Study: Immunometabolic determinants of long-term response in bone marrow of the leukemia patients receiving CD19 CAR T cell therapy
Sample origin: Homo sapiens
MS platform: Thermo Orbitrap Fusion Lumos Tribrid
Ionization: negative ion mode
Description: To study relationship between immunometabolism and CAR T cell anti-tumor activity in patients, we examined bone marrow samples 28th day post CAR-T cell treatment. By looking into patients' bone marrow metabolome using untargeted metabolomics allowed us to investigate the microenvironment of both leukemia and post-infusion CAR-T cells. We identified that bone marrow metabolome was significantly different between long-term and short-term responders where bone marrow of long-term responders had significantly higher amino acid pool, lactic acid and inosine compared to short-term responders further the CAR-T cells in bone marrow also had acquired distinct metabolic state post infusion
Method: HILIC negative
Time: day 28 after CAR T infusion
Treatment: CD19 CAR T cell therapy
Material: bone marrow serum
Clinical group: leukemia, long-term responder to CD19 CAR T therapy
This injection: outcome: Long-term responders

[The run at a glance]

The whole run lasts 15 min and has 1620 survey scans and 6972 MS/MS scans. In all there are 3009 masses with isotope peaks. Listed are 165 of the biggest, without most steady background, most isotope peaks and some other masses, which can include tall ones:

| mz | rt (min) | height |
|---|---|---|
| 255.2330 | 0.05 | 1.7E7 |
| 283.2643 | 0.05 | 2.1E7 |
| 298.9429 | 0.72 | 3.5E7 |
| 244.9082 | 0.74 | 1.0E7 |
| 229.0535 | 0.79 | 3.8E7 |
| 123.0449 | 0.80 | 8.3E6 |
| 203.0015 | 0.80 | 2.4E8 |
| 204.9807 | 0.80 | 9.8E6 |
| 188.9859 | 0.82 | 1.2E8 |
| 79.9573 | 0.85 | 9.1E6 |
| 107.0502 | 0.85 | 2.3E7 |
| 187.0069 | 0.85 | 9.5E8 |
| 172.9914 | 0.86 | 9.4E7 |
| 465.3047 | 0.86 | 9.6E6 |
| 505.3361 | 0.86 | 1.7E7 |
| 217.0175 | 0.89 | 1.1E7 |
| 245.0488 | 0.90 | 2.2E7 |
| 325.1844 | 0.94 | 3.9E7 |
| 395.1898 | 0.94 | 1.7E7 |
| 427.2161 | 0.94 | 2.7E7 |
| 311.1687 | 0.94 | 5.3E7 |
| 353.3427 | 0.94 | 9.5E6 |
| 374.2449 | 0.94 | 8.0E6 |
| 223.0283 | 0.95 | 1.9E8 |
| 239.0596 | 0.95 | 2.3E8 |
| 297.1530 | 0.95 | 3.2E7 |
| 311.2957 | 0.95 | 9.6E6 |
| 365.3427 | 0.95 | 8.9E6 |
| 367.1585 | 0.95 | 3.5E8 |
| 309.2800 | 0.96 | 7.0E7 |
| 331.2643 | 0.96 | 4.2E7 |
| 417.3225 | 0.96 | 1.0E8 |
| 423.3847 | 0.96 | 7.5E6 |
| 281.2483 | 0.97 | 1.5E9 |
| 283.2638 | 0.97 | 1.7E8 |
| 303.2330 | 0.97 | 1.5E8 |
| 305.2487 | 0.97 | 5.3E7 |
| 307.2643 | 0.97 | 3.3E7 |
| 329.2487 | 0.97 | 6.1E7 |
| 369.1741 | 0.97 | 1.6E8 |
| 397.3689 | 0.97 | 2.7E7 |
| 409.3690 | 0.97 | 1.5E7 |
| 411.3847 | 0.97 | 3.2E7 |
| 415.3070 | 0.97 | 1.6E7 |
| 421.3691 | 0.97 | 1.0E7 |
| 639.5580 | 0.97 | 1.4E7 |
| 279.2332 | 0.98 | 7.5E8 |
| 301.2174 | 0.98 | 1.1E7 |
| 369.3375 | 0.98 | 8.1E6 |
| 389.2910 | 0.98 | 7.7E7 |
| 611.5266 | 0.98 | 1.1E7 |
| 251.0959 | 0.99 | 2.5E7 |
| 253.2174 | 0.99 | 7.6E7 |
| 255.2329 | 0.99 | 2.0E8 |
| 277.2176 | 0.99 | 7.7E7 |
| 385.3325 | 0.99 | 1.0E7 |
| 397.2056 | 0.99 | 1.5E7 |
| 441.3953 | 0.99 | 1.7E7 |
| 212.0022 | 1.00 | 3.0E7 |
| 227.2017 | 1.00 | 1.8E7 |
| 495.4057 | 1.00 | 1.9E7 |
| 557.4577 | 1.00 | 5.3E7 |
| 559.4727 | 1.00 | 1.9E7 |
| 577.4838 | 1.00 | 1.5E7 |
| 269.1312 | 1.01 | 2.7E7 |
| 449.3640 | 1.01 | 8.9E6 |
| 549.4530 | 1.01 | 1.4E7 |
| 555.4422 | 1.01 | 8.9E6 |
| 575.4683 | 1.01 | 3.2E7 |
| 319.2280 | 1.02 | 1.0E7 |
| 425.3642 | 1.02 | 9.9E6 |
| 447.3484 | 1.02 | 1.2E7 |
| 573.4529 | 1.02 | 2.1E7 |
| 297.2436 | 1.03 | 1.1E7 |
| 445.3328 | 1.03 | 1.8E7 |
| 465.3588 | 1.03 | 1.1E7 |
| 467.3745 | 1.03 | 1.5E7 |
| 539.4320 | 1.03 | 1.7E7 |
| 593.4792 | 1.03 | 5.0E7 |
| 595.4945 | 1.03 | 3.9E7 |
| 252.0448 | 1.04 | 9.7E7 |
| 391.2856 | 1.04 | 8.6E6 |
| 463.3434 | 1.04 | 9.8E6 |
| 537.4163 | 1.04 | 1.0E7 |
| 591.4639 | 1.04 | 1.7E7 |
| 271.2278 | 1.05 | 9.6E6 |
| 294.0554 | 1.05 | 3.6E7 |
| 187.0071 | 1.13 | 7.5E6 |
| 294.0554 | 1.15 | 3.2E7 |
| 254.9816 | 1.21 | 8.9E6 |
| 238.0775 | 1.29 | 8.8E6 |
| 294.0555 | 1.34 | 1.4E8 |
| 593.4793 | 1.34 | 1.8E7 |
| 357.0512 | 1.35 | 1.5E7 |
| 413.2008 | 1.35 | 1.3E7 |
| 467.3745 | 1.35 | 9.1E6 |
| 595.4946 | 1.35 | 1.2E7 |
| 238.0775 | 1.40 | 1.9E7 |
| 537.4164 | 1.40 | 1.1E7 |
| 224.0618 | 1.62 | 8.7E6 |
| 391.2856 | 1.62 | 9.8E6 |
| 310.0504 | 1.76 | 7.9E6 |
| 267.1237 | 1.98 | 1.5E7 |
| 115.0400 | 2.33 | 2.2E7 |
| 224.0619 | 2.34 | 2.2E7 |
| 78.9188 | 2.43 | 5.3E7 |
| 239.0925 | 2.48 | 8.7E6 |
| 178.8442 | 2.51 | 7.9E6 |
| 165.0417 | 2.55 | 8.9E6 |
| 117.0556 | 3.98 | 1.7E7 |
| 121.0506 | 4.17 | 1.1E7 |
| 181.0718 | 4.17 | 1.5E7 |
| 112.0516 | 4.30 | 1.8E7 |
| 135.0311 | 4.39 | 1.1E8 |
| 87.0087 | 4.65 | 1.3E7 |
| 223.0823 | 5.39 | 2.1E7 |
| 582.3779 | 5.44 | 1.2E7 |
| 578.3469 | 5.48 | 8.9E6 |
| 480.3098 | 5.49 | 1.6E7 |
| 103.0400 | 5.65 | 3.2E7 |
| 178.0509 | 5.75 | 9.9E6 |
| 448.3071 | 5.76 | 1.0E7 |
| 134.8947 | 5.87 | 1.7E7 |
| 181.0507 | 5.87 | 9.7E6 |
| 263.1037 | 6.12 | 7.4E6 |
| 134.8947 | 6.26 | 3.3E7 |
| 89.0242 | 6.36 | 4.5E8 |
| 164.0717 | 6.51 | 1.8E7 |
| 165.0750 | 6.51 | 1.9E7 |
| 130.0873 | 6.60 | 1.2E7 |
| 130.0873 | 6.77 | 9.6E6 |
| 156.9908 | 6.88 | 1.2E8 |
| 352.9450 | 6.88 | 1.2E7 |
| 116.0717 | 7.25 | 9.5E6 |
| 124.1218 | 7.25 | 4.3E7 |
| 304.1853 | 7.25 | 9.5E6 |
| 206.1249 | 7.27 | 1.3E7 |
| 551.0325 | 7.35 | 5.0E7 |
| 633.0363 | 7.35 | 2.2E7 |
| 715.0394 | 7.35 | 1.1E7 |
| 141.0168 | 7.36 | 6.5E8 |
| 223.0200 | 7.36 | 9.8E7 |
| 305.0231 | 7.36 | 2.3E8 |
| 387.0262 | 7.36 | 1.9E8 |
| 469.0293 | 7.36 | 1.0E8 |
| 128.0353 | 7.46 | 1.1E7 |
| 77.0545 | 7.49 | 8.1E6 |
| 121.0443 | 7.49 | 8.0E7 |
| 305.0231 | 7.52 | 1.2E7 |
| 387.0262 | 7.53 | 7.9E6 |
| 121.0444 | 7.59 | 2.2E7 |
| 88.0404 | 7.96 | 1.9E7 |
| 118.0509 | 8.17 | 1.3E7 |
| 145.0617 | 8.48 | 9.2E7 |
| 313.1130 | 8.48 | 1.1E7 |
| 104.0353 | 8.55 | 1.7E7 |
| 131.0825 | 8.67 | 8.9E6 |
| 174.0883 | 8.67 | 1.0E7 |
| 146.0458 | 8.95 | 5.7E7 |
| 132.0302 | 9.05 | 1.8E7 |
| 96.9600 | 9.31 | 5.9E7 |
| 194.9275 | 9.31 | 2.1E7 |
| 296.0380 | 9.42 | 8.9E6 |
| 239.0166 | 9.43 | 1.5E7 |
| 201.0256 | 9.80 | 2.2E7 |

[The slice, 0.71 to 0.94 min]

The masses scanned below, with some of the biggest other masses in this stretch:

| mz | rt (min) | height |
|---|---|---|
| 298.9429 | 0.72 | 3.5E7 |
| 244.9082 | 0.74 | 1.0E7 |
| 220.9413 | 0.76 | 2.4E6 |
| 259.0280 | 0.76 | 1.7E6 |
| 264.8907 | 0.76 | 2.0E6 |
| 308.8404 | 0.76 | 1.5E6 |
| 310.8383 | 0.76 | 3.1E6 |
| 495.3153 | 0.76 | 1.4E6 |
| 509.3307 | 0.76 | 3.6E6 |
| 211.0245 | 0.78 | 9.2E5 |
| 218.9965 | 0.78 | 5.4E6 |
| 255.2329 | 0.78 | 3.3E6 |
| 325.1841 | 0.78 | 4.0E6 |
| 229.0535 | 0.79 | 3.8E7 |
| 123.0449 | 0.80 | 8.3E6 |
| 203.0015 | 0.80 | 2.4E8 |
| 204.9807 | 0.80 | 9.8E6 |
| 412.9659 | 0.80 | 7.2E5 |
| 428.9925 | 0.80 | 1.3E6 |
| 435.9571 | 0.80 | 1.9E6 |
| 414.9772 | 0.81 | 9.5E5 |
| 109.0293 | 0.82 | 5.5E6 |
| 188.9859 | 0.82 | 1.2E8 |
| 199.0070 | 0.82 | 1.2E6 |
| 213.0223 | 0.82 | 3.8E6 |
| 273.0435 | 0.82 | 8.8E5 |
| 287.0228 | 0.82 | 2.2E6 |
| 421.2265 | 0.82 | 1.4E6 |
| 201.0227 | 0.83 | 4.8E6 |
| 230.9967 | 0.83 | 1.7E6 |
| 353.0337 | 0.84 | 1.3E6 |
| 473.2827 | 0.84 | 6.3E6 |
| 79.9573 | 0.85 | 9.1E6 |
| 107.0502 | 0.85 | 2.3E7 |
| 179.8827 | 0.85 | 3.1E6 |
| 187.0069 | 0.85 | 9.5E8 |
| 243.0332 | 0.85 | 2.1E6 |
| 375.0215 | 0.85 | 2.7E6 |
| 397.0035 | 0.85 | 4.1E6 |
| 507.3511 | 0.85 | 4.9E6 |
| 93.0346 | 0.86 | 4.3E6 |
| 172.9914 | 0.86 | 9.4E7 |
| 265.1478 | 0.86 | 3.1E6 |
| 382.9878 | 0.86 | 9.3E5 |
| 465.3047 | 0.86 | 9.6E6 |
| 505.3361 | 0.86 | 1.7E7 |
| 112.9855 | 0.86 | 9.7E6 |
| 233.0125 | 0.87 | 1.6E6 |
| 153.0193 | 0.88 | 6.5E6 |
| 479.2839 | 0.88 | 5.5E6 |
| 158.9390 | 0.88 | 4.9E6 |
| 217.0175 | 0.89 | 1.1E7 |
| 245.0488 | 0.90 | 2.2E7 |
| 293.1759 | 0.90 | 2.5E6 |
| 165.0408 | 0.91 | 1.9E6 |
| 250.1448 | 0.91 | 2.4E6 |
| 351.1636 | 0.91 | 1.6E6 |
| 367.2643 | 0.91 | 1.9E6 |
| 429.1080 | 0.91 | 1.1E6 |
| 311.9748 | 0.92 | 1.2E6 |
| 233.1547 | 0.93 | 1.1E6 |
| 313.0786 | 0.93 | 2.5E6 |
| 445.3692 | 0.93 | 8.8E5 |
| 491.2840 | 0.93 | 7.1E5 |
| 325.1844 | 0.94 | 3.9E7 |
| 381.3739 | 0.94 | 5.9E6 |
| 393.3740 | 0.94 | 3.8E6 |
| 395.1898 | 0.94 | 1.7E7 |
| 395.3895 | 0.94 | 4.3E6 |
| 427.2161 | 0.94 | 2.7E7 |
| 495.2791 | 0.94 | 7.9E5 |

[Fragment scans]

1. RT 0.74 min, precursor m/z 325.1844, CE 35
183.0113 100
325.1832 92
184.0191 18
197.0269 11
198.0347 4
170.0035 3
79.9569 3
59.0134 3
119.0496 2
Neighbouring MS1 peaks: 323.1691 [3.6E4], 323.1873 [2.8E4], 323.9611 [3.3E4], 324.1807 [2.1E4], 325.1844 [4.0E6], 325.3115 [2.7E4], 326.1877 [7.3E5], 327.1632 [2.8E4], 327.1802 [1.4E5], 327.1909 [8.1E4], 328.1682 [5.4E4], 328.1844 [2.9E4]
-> Tentatively 4-dodecan-6-ylbenzenesulfonic acid, CCCCCCC(CCCCC)c1ccc(S(=O)(=O)O)cc1 or a related isomer (C18H30O3S, [M-H]-). Confidence 0.52. Likely class: Benzene and substituted derivatives.
Fragment ions: 183.0113 = C8H7O3S- | 184.0191 = C8H8O3S-• | 197.0269 = C9H9O3S- | 325.1832 = C18H29O3S- precursor

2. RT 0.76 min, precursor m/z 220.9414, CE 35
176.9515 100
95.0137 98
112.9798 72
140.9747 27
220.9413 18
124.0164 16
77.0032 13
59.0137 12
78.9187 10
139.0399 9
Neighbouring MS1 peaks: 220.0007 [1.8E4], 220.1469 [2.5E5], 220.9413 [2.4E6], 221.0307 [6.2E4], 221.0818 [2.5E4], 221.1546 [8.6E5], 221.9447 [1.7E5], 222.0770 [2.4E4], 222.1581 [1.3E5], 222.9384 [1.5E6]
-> C7H3Cl2O4-; most likely C7H4Cl2O4 as [M-H]-. No structure assigned. Confidence 1.00.
Ranked candidates for C7H4Cl2O4 [M-H]-: 3,5-dichloro-2,6-dihydroxybenzoic acid, O=C(O)c1c(O)c(Cl)cc(Cl)c1O: 20% | 3,5-dichloro-2,4-dihydroxybenzoic acid, O=C(O)c1cc(Cl)c(O)c(Cl)c1O: 7% | 3,4-dichloro-2,5-dihydroxybenzoic acid, O=C(O)c1cc(O)c(Cl)c(Cl)c1O: 4% | other: 69%
Fragment ions: 95.0137 = C5H3O2- | 112.9798 = C5H2ClO- | 176.9515 = C6H3Cl2O2- (loss of CO2) | 220.9413 = C7H3Cl2O4- precursor

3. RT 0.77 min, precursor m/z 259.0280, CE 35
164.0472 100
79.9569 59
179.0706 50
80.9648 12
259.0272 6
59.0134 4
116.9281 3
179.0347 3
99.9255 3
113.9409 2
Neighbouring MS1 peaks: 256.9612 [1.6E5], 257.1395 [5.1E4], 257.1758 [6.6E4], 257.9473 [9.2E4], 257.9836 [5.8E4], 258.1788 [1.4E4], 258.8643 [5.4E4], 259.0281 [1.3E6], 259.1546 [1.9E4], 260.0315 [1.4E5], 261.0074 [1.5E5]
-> C10H11O6S-; most likely C10H12O6S as [M-H]-. No structure assigned. Confidence 0.98. Likely class: Organic sulfuric acids and derivatives.
Ranked candidates for C10H12O6S [M-H]-: C=CCc1cc(OC)c(O)c(OS(=O)(=O)O)c1 (in silico): 6% | C=C(C)c1cc(OS(=O)(=O)O)c(OC)cc1O: 4% | other: 90%
Fragment ions: 80.9648 = HO3S- | 164.0472 = C9H8O3-• | 179.0706 = C10H11O3- (loss of SO3) | 259.0272 = C10H11O6S- precursor

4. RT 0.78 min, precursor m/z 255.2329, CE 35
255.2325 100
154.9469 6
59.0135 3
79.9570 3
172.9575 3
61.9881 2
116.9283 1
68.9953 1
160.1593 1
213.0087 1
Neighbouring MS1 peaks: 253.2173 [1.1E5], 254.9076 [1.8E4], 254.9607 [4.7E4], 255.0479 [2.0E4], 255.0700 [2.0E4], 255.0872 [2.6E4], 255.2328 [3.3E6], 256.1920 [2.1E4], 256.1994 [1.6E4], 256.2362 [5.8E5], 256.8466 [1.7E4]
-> Ion formula C16H31O2-; adduct and structure open.

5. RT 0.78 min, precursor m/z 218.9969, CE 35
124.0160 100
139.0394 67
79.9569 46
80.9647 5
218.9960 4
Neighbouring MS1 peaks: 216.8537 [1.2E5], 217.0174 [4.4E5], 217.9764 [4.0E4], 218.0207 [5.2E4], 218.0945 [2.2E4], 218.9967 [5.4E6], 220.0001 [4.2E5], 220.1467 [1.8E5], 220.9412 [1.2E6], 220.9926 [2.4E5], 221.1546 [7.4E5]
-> C7H7O6S-; most likely C7H8O6S as [M-H]-. No structure assigned. Confidence 1.00. Likely class: Organic sulfuric acids and derivatives.
Ranked candidates for C7H8O6S [M-H]-: (4-hydroxy-2-methoxyphenyl) hydrogen sulfate, COc1cc(O)ccc1OS(=O)(=O)O: 16% | COc1cc(OS(=O)(=O)O)ccc1O (in silico): 7% | 2-methylpyrogallol sulfate, COc1c(O)cccc1OS(=O)(=O)O: 6% | other: 71%
Fragment ions: 80.9647 = HO3S- | 124.0160 = C6H4O3-• | 139.0394 = C7H7O3- (loss of SO3) | 218.9960 = C7H7O6S- precursor

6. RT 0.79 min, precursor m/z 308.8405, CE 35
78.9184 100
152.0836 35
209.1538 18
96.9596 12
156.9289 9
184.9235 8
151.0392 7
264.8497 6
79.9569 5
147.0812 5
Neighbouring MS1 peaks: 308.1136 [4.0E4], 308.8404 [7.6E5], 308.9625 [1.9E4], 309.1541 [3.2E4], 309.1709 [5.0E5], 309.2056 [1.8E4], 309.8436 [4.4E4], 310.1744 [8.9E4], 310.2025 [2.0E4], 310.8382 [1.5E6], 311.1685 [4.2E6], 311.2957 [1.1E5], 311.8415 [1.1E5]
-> C7H3Br2O4-; most likely C7H4Br2O4 as [M-H]-. No structure assigned. Confidence 0.98. Likely class: Benzene and substituted derivatives.
Fragment ions: 78.9184 = Br- | 156.9289 = C5H2BrO- | 264.8497 = C6H3Br2O2- (loss of CO2)

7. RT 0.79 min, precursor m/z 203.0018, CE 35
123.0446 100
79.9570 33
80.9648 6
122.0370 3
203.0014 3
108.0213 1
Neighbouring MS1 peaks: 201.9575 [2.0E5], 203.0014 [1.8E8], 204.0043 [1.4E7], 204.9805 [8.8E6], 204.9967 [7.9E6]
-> Ion formula C7H7O5S-; adduct and structure open. Confidence 1.00.
Fragment ions: 80.9648 = HO3S- | 123.0446 = C7H7O2- (loss of SO3) | 203.0014 = C7H7O5S- precursor

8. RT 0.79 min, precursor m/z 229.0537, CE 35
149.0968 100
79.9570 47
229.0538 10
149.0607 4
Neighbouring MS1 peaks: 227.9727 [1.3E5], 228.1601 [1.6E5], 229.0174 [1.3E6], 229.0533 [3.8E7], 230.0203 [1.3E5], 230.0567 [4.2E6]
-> C10H13O4S-; most likely C10H14O4S as [M-H]-. No structure assigned. Confidence 0.99.
Ranked candidates for C10H14O4S [M-H]-: thymol sulfate, Cc1ccc(C(C)C)c(OS(=O)(=O)O)c1: 10% | (2-methyl-5-propan-2-ylphenyl) hydrogen sulfate, Cc1ccc(C(C)C)cc1OS(=O)(=O)O: 9% | other: 81%
Fragment ions: 149.0968 = C10H13O- (loss of SO3) | 229.0538 = C10H13O4S- precursor

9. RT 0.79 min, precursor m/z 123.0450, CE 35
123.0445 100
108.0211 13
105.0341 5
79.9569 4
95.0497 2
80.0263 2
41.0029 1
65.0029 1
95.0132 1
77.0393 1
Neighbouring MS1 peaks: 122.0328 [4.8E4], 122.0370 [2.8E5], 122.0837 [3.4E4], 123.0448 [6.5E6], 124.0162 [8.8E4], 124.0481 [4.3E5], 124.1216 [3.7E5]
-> Appears at about the same time as scan 7, which has this ion among its fragments, so it may be a piece formed before the scan. Going by this scan only: Ion formula C7H7O2-; adduct and structure open. Confidence 1.00. Likely class: Phenols.
Fragment ions: 41.0029 = C2HO- (loss of C5H6O) | 65.0029 = C4HO- (loss of C3H6O) | 77.0393 = C6H5- (loss of CH2O2) | 80.0263 = C5H4O-• | 95.0132 = C5H3O2- (loss of C2H4) | 95.0497 = C6H7O- (loss of CO) | 105.0341 = C7H5O- (loss of H2O) | 108.0211 = C6H4O2-• | 123.0445 = C7H7O2- precursor

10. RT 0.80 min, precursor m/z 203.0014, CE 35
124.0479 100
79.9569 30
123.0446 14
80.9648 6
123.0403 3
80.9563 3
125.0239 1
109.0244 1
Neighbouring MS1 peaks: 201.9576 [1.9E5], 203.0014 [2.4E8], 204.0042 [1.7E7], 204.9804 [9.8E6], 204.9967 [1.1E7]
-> C7H7O5S-; most likely C7H8O5S as [M-H]-. No structure assigned. Much of the strong signal is not assigned to this ion.

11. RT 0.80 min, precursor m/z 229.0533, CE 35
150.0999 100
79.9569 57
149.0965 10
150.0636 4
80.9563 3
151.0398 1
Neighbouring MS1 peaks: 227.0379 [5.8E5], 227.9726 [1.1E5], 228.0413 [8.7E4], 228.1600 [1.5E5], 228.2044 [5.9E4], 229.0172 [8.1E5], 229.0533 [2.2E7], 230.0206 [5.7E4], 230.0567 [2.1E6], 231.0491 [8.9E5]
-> Ion formula C10H13O4S-; adduct and structure open. This scan alone may not settle the call. Much of the strong signal is not assigned to this ion.

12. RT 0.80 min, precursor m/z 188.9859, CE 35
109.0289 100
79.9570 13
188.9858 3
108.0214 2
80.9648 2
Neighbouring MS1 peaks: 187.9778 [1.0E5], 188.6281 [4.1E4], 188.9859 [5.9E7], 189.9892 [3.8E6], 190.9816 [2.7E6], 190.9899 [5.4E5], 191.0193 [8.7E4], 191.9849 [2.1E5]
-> C6H5O5S-; most likely C6H6O5S as [M-H]-. No structure assigned. Confidence 1.00.
Ranked candidates for C6H6O5S [M-H]-: Pyrocatechol sulfate, O=S(=O)(O)Oc1ccccc1O: 17% | Quinol sulfate, O=S(=O)(O)Oc1ccc(O)cc1: 5% | other: 78%
Fragment ions: 109.0289 = C6H5O2- (loss of SO3) | 188.9858 = C6H5O5S- precursor

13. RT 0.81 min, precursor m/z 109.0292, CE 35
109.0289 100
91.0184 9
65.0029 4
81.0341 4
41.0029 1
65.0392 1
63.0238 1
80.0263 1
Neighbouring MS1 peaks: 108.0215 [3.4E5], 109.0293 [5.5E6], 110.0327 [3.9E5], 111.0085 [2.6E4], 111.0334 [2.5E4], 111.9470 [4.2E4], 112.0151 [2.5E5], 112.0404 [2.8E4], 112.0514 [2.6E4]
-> Elutes with scan 12, whose fragments include this mass, so it may be a piece formed before the scan. Going by this scan only: Ion formula C6H5O2-; adduct and structure open. Confidence 1.00. Likely class: Phenols.
Fragment ions: 41.0029 = C2HO- (loss of C4H4O) | 63.0238 = C5H3- (loss of CH2O2) | 65.0029 = C4HO- (loss of C2H4O) | 65.0392 = C5H5- (loss of CO2) | 81.0341 = C5H5O- (loss of CO) | 109.0289 = C6H5O2- precursor

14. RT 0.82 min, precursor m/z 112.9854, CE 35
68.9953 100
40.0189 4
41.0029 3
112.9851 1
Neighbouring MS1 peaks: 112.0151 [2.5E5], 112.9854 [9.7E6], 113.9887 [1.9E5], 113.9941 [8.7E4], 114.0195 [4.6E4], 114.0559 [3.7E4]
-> Tentatively Trifluoroacetic acid, O=C(O)C(F)(F)F or a related isomer (C2HF3O2, [M-H]-). Confidence 0.52. Likely class: Carboxylic acids and derivatives.
Ranked candidates for C2HF3O2 [M-H]-: Trifluoroacetic acid, O=C(O)C(F)(F)F: 49% | other: 51%
Fragment ions: 68.9953 = CF3- (loss of CO2) | 112.9851 = C2F3O2- precursor

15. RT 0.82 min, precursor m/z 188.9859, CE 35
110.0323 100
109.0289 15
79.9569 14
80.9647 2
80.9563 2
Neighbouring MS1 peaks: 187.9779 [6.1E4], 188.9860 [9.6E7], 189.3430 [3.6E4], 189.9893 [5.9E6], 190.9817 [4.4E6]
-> C6H5O5S-; most likely C6H6O5S as [M-H]-. No structure assigned. Much of the strong signal is not assigned to this ion.

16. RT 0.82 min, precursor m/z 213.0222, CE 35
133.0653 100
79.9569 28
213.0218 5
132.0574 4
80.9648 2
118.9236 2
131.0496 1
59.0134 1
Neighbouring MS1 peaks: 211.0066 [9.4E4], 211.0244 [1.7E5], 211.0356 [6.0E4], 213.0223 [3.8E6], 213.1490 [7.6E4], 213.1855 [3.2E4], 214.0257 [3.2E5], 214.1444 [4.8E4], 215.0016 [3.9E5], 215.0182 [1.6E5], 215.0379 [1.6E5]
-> C9H9O4S-; most likely C9H10O4S as [M-H]-. No structure assigned. Confidence 1.00. Likely class: Organic sulfuric acids and derivatives.
Ranked candidates for C9H10O4S [M-H]-: (4-prop-1-enylphenyl) hydrogen sulfate, CC=Cc1ccc(OS(=O)(=O)O)cc1 (in silico): 13% | other: 87%
Fragment ions: 133.0653 = C9H9O- (loss of SO3) | 213.0218 = C9H9O4S- precursor

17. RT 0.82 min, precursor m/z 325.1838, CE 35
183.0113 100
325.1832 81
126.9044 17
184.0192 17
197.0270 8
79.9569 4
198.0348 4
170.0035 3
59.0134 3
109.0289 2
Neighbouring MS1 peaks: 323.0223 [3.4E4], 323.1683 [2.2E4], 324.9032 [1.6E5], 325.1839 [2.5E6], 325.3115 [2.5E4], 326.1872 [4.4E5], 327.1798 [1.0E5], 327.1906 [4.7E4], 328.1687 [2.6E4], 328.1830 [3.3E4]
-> Tentatively 4-dodecan-6-ylbenzenesulfonic acid, CCCCCCC(CCCCC)c1ccc(S(=O)(=O)O)cc1 or a related isomer (C18H30O3S, [M-H]-). Confidence 0.52.
Fragment ions: 183.0113 = C8H7O3S- | 184.0192 = C8H8O3S-• | 197.0270 = C9H9O3S- | 325.1832 = C18H29O3S- precursor

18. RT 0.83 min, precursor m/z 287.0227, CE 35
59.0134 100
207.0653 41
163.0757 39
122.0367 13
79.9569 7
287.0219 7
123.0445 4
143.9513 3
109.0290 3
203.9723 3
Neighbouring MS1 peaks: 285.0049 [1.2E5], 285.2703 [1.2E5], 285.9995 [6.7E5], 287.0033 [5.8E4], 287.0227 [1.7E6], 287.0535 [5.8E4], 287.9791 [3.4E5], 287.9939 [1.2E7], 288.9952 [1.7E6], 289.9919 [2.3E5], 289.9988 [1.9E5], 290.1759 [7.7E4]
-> Ion formula probably C11H11O7S-. Another ion of the same compound would help confirm this. Confidence 0.61.
Fragment ions: 59.0134 = C2H3O2- | 122.0367 = C7H6O2-• | 163.0757 = C10H11O2- | 207.0653 = C11H11O4- (loss of SO3) | 287.0219 = C11H11O7S- precursor

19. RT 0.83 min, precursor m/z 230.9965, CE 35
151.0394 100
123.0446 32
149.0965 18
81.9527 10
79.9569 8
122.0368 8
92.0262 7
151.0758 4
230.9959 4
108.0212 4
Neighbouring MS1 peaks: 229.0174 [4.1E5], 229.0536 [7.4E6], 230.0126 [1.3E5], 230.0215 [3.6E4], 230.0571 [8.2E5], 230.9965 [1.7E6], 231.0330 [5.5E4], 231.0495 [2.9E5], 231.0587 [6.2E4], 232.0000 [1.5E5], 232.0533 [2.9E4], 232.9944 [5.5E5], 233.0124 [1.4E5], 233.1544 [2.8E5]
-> C8H7O6S-; most likely C8H8O6S as [M-H]-. No structure assigned. Confidence 0.96. Likely class: Organic sulfuric acids and derivatives.
Fragment ions: 123.0446 = C7H7O2- | 151.0394 = C8H7O3- (loss of SO3) | 230.9959 = C8H7O6S- precursor

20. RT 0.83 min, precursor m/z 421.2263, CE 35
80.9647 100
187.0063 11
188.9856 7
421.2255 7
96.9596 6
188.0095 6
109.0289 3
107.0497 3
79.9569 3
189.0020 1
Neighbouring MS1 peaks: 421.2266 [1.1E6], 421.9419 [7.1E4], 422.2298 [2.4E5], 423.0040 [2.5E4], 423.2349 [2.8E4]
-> C20H37O7S-; most likely C20H38O7S as [M-H]-. No structure assigned. Confidence 0.97. Likely class: Fatty Acyls.
Fragment ions: 80.9647 = HO3S- | 96.9596 = HO4S- | 187.0063 = C7H7O4S- | 188.9856 = C6H5O5S- | 421.2255 = C20H37O7S- precursor

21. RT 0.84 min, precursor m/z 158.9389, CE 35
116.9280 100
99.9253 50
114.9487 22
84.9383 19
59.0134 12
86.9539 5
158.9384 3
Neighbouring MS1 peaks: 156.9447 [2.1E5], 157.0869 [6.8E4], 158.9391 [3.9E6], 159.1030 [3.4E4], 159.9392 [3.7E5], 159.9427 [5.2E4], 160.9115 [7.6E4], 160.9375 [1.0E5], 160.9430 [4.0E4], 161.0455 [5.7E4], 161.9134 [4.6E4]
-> Likely inorganic or metal-containing ion. Confidence 0.80.

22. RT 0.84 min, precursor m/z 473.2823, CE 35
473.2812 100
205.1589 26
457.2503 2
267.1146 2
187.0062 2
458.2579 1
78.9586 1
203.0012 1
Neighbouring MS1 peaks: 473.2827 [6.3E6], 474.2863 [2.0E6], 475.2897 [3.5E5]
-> C28H42O4P-; most likely C28H43O4P as [M-H]-. No structure assigned. Confidence 0.97.
Ranked candidates for C28H43O4P [M-H]-: bis(2,4-ditert-butylphenyl) hydrogen phosphate, CC(C)(C)c1ccc(OP(=O)(O)Oc2ccc(C(C)(C)C)cc2C(C)(C)C)c(C(C)(C)C)c1: 44% | bis(3,5-ditert-butyl-4-hydroxyphenyl)phosphinic acid, CC(C)(C)c1cc(P(=O)(O)c2cc(C(C)(C)C)c(O)c(C(C)(C)C)c2)cc(C(C)(C)C)c1O: 11% | bis(3,5-ditert-butylphenyl) hydrogen phosphate, CC(C)(C)c1cc(OP(=O)(O)Oc2cc(C(C)(C)C)cc(C(C)(C)C)c2)cc(C(C)(C)C)c1: 4% | other: 41%
Fragment ions: 205.1589 = C14H21O- | 267.1146 = C14H20O3P- | 457.2503 = C27H38O4P- (loss of CH4) | 473.2812 = C28H42O4P- precursor

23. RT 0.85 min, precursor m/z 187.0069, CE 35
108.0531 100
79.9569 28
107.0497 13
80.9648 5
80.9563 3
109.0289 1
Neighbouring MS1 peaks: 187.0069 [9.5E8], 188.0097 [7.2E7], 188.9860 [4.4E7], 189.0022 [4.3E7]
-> Ion formula C7H7O4S-; adduct and structure open. Much of the strong signal is not assigned to this ion.

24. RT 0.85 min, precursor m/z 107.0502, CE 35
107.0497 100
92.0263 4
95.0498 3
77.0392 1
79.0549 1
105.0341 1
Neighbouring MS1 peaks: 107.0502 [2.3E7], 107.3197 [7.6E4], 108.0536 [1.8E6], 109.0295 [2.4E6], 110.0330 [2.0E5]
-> Elutes with scan 23, which has this ion among its fragments, so it may be a piece broken off in the ion source. From this scan alone: Ion formula C7H7O-; adduct and structure open. Confidence 1.00. Likely class: Phenols. Possibly formed in the source.
Fragment ions: 77.0392 = C6H5- (loss of CH2O) | 79.0549 = C6H7- (loss of CO) | 92.0263 = C6H4O-• | 107.0497 = C7H7O- precursor

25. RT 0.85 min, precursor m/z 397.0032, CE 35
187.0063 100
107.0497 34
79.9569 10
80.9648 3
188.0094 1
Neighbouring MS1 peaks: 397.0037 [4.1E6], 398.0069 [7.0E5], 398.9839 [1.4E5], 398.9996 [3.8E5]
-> Elutes with scan 23, and the two masses fit one molecule, C7H8O4S, as [M-H]- there and [2M+Na-2H]- here. The ion is then C14H14NaO8S2-.
Fragment ions: 107.0497 = C7H7O- | 187.0063 = C7H7O4S-

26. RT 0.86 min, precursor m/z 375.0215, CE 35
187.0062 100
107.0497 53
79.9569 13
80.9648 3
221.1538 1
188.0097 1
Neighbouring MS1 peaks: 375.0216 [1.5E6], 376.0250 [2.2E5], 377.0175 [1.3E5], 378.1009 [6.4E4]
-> Elutes with scan 23, and together they fit one molecule, C7H8O4S, as [M-H]- there and [2M-H]- here. That would make the ion C14H15O8S2-.
Fragment ions: 107.0497 = C7H7O- | 187.0062 = C7H7O4S-

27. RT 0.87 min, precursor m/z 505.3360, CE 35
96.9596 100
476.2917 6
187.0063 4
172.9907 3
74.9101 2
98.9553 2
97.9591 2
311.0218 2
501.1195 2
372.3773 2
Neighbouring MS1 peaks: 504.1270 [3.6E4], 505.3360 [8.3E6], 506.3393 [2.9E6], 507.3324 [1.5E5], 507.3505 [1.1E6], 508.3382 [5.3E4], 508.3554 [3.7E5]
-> C30H49O4S-; most likely C30H50O4S as [M-H]-. No structure assigned. This scan alone may not settle the call. Confidence 0.82.
Fragment ions: 96.9596 = HO4S- | 187.0063 = C7H7O4S-

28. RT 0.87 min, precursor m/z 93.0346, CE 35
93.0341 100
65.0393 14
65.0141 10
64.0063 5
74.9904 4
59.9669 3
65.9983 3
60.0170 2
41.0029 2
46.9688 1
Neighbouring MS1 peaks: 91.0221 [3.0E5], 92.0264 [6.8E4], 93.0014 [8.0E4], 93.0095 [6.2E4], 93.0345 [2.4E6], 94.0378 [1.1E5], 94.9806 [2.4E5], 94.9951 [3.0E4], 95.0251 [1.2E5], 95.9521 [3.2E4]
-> C6H5O-; most likely C6H6O as [M-H]-. No structure assigned.

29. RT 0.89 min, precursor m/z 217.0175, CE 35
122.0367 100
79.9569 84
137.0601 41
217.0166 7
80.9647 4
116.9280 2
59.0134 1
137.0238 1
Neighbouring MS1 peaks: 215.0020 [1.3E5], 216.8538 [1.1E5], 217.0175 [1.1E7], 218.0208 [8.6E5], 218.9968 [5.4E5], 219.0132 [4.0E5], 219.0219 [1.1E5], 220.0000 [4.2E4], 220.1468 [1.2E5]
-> C8H9O5S-; most likely C8H10O5S as [M-H]-. No structure assigned. Confidence 0.98.
Ranked candidates for C8H10O5S [M-H]-: 2-methoxy-4-methylphenol sulfate, COc1cc(C)ccc1OS(=O)(=O)O: 35% | other: 65%
Fragment ions: 122.0367 = C7H6O2-• | 137.0601 = C8H9O2- (loss of SO3) | 217.0166 = C8H9O5S- precursor

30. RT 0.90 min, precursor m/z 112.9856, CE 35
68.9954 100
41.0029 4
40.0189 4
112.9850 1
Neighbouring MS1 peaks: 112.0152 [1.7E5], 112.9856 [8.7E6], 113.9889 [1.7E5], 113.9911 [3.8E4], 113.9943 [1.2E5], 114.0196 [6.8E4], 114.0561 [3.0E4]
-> Tentatively Trifluoroacetic acid, O=C(O)C(F)(F)F or a related isomer (C2HF3O2, [M-H]-). Confidence 0.52. Likely class: Carboxylic acids and derivatives.
Ranked candidates for C2HF3O2 [M-H]-: Trifluoroacetic acid, O=C(O)C(F)(F)F: 49% | other: 51%
Fragment ions: 68.9954 = CF3- (loss of CO2) | 112.9850 = C2F3O2- precursor

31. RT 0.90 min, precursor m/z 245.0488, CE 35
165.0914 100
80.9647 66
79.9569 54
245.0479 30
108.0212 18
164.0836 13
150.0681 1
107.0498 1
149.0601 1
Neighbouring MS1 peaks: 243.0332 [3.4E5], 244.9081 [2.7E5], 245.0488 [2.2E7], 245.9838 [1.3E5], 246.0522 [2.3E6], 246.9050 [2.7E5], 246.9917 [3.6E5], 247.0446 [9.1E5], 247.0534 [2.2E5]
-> C10H13O5S-; most likely C10H14O5S as [M-H]-. No structure assigned. Confidence 0.99. Likely class: Organic sulfuric acids and derivatives.
Ranked candidates for C10H14O5S [M-H]-: (3-tert-butyl-4-hydroxyphenyl) hydrogen sulfate, CC(C)(C)c1cc(OS(=O)(=O)O)ccc1O: 29% | (2-tert-butyl-4-hydroxyphenyl) hydrogen sulfate, CC(C)(C)c1cc(O)ccc1OS(=O)(=O)O (in silico): 6% | other: 65%
Fragment ions: 80.9647 = HO3S- | 108.0212 = C6H4O2-• | 164.0836 = C10H12O2-• | 165.0914 = C10H13O2- (loss of SO3) | 245.0479 = C10H13O5S- precursor

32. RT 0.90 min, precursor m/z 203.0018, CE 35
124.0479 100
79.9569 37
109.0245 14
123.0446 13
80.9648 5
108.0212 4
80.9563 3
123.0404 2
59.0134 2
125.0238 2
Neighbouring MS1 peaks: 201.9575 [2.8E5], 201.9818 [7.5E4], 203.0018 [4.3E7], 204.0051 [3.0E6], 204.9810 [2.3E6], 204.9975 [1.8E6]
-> C7H7O5S-; most likely C7H8O5S as [M-H]-. No structure assigned. Much of the strong signal is not assigned to this ion.

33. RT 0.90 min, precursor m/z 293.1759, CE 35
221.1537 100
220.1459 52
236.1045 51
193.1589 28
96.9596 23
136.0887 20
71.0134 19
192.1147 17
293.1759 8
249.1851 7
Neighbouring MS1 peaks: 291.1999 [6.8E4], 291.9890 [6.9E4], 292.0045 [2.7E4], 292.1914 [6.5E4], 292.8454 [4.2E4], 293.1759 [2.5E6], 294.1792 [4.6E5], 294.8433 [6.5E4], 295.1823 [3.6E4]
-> [M-H]- of C17H26O4; probably CC(C)(C)C1=CC(O)(CCC(=O)O)C=C(C(C)(C)C)C1=O or a near isomer. Confidence 0.83. Likely class: Prenol lipids.
Ranked candidates for C17H26O4 [M-H]-: CC(C)(C)C1=CC(O)(CCC(=O)O)C=C(C(C)(C)C)C1=O: 48% | other: 52%
Fragment ions: 71.0134 = C3H3O2- | 136.0887 = C9H12O-• | 192.1147 = C12H16O2-• | 193.1589 = C13H21O- | 220.1459 = C14H20O2-• | 221.1537 = C14H21O2- (loss of C3H4O2) | 236.1045 = C13H16O4-• | 249.1851 = C16H25O2- (loss of CO2) | 293.1759 = C17H25O4- precursor

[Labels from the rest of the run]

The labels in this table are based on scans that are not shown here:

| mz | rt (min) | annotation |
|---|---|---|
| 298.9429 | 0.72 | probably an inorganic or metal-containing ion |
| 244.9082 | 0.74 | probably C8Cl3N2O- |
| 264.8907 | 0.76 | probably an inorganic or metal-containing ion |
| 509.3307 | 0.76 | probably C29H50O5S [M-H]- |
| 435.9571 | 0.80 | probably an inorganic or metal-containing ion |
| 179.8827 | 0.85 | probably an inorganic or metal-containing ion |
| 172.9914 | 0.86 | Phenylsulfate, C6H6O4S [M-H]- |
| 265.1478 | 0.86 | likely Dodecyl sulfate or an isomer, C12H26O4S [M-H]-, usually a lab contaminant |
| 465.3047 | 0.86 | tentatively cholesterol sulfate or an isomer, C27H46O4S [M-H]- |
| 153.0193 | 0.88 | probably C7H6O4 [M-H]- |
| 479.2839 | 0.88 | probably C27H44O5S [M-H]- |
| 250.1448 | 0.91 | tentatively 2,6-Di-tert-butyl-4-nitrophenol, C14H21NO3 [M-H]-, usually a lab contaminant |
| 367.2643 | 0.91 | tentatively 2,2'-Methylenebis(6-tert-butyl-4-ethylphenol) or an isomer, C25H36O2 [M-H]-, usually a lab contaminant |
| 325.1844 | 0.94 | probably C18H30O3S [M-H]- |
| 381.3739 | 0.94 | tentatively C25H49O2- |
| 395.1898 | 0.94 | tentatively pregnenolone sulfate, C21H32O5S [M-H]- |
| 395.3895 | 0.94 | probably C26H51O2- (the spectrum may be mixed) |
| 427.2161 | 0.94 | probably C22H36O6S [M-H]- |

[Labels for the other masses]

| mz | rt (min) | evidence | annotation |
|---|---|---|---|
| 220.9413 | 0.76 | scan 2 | probably C7H4Cl2O4 [M-H]- |
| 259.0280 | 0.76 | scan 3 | probably C10H12O6S [M-H]- |
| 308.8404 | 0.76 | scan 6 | probably C7H4Br2O4 [M-H]- |
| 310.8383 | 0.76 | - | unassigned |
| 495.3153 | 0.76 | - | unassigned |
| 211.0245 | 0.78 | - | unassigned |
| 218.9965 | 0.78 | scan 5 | probably C7H8O6S [M-H]- |
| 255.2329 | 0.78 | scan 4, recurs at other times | probably C16H31O2- (perhaps background, or a peak's tail) |
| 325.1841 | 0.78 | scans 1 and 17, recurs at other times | tentatively 4-dodecan-6-ylbenzenesulfonic acid or an isomer, C18H30O3S [M-H]-, usually a lab contaminant (perhaps background, or a peak's tail) |
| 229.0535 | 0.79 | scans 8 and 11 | probably C10H14O4S [M-H]- |
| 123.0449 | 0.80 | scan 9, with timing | C7H7O2-, probably an in-source fragment of the molecule that gives 203.0015 (C7H8O5S) |
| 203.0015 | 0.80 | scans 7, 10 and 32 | probably C7H8O5S [M-H]- (the spectrum may be mixed) |
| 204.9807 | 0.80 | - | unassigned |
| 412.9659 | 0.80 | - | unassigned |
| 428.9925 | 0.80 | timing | probably [2M+Na-2H]- of the molecule that gives 203.0015 (C7H8O5S) |
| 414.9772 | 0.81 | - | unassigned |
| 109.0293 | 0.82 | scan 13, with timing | C6H5O2-, probably an in-source fragment of the molecule that gives 188.9859 (C6H6O5S) |
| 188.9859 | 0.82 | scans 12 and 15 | probably C6H6O5S [M-H]- |
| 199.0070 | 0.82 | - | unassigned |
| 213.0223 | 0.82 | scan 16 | probably C9H10O4S [M-H]- |
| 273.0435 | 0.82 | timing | probably [M+CH3COO]- of the molecule that gives 213.0223 (C9H10O4S) |
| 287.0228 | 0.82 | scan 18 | tentatively C11H11O7S- |
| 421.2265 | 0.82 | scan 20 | probably C20H38O7S [M-H]- |
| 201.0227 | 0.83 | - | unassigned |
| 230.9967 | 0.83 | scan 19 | probably C8H8O6S [M-H]- |
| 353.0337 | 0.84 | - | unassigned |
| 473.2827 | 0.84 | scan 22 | probably C28H43O4P [M-H]- |
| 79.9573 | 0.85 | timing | probably an in-source fragment of the molecule that gives 187.0069 (C7H8O4S) |
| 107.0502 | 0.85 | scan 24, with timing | C7H7O-, probably an in-source fragment of the molecule that gives 187.0069 (C7H8O4S) |
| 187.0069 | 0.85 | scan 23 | probably C7H7O4S- (the spectrum may be mixed), which with 375.0215, 397.0035, 79.9573 and 107.0502 fits [M-H]- of C7H8O4S |
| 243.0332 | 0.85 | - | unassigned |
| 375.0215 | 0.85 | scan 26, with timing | probably [2M-H]- of the molecule that gives 187.0069 (C7H8O4S) |
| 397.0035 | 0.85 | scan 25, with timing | probably [2M+Na-2H]- of the molecule that gives 187.0069 (C7H8O4S) |
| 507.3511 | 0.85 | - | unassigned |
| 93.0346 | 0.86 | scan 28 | probably C6H6O [M-H]- |
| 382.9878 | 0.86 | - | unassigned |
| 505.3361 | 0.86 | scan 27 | probably C30H50O4S [M-H]- |
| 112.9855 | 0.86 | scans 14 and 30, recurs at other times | tentatively Trifluoroacetic acid or an isomer, C2HF3O2 [M-H]-, usually a lab contaminant (perhaps background, or a peak's tail) |
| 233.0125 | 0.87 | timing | probably [M+CH3COO]- of the molecule that gives 172.9914 (Phenylsulfate) |
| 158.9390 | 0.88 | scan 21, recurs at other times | probably an inorganic or metal-containing ion (perhaps background, or a peak's tail) |
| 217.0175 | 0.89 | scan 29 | probably C8H10O5S [M-H]- |
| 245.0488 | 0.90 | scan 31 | probably C10H14O5S [M-H]- |
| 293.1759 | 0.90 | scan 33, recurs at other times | likely CC(C)(C)C1=CC(O)(CCC(=O)O)C=C(C(C)(C)C)C1=O or an isomer, C17H26O4 [M-H]-, usually a lab contaminant (perhaps background, or a peak's tail) |
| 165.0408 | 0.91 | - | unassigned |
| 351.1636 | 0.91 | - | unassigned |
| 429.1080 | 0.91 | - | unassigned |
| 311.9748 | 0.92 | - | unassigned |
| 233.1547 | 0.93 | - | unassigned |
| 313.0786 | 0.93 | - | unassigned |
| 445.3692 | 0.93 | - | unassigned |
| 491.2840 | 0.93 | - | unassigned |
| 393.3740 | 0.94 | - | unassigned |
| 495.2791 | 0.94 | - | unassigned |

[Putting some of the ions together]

- At 0.80 min, 3 masses probably come from one molecule, C7H8O5S: 203.0015 [M-H]-, 428.9925 [2M+Na-2H]- and 123.0449 fragment.
- At 0.82 min, 2 masses probably come from one molecule, C6H6O5S: 188.9859 [M-H]- and 109.0293 fragment.
- At 0.82 min, 2 masses probably come from one molecule, C9H10O4S: 213.0223 [M-H]- and 273.0435 [M+CH3COO]-.
- At 0.85 min, 5 masses probably come from one molecule, C7H8O4S: 187.0069 [M-H]-, 375.0215 [2M-H]-, 397.0035 [2M+Na-2H]-, 79.9573 fragment and 107.0502 fragment.
- At 0.86 min, 2 masses probably come from one molecule, Phenylsulfate (C6H6O4S): 172.9914 [M-H]- and 233.0125 [M+CH3COO]-.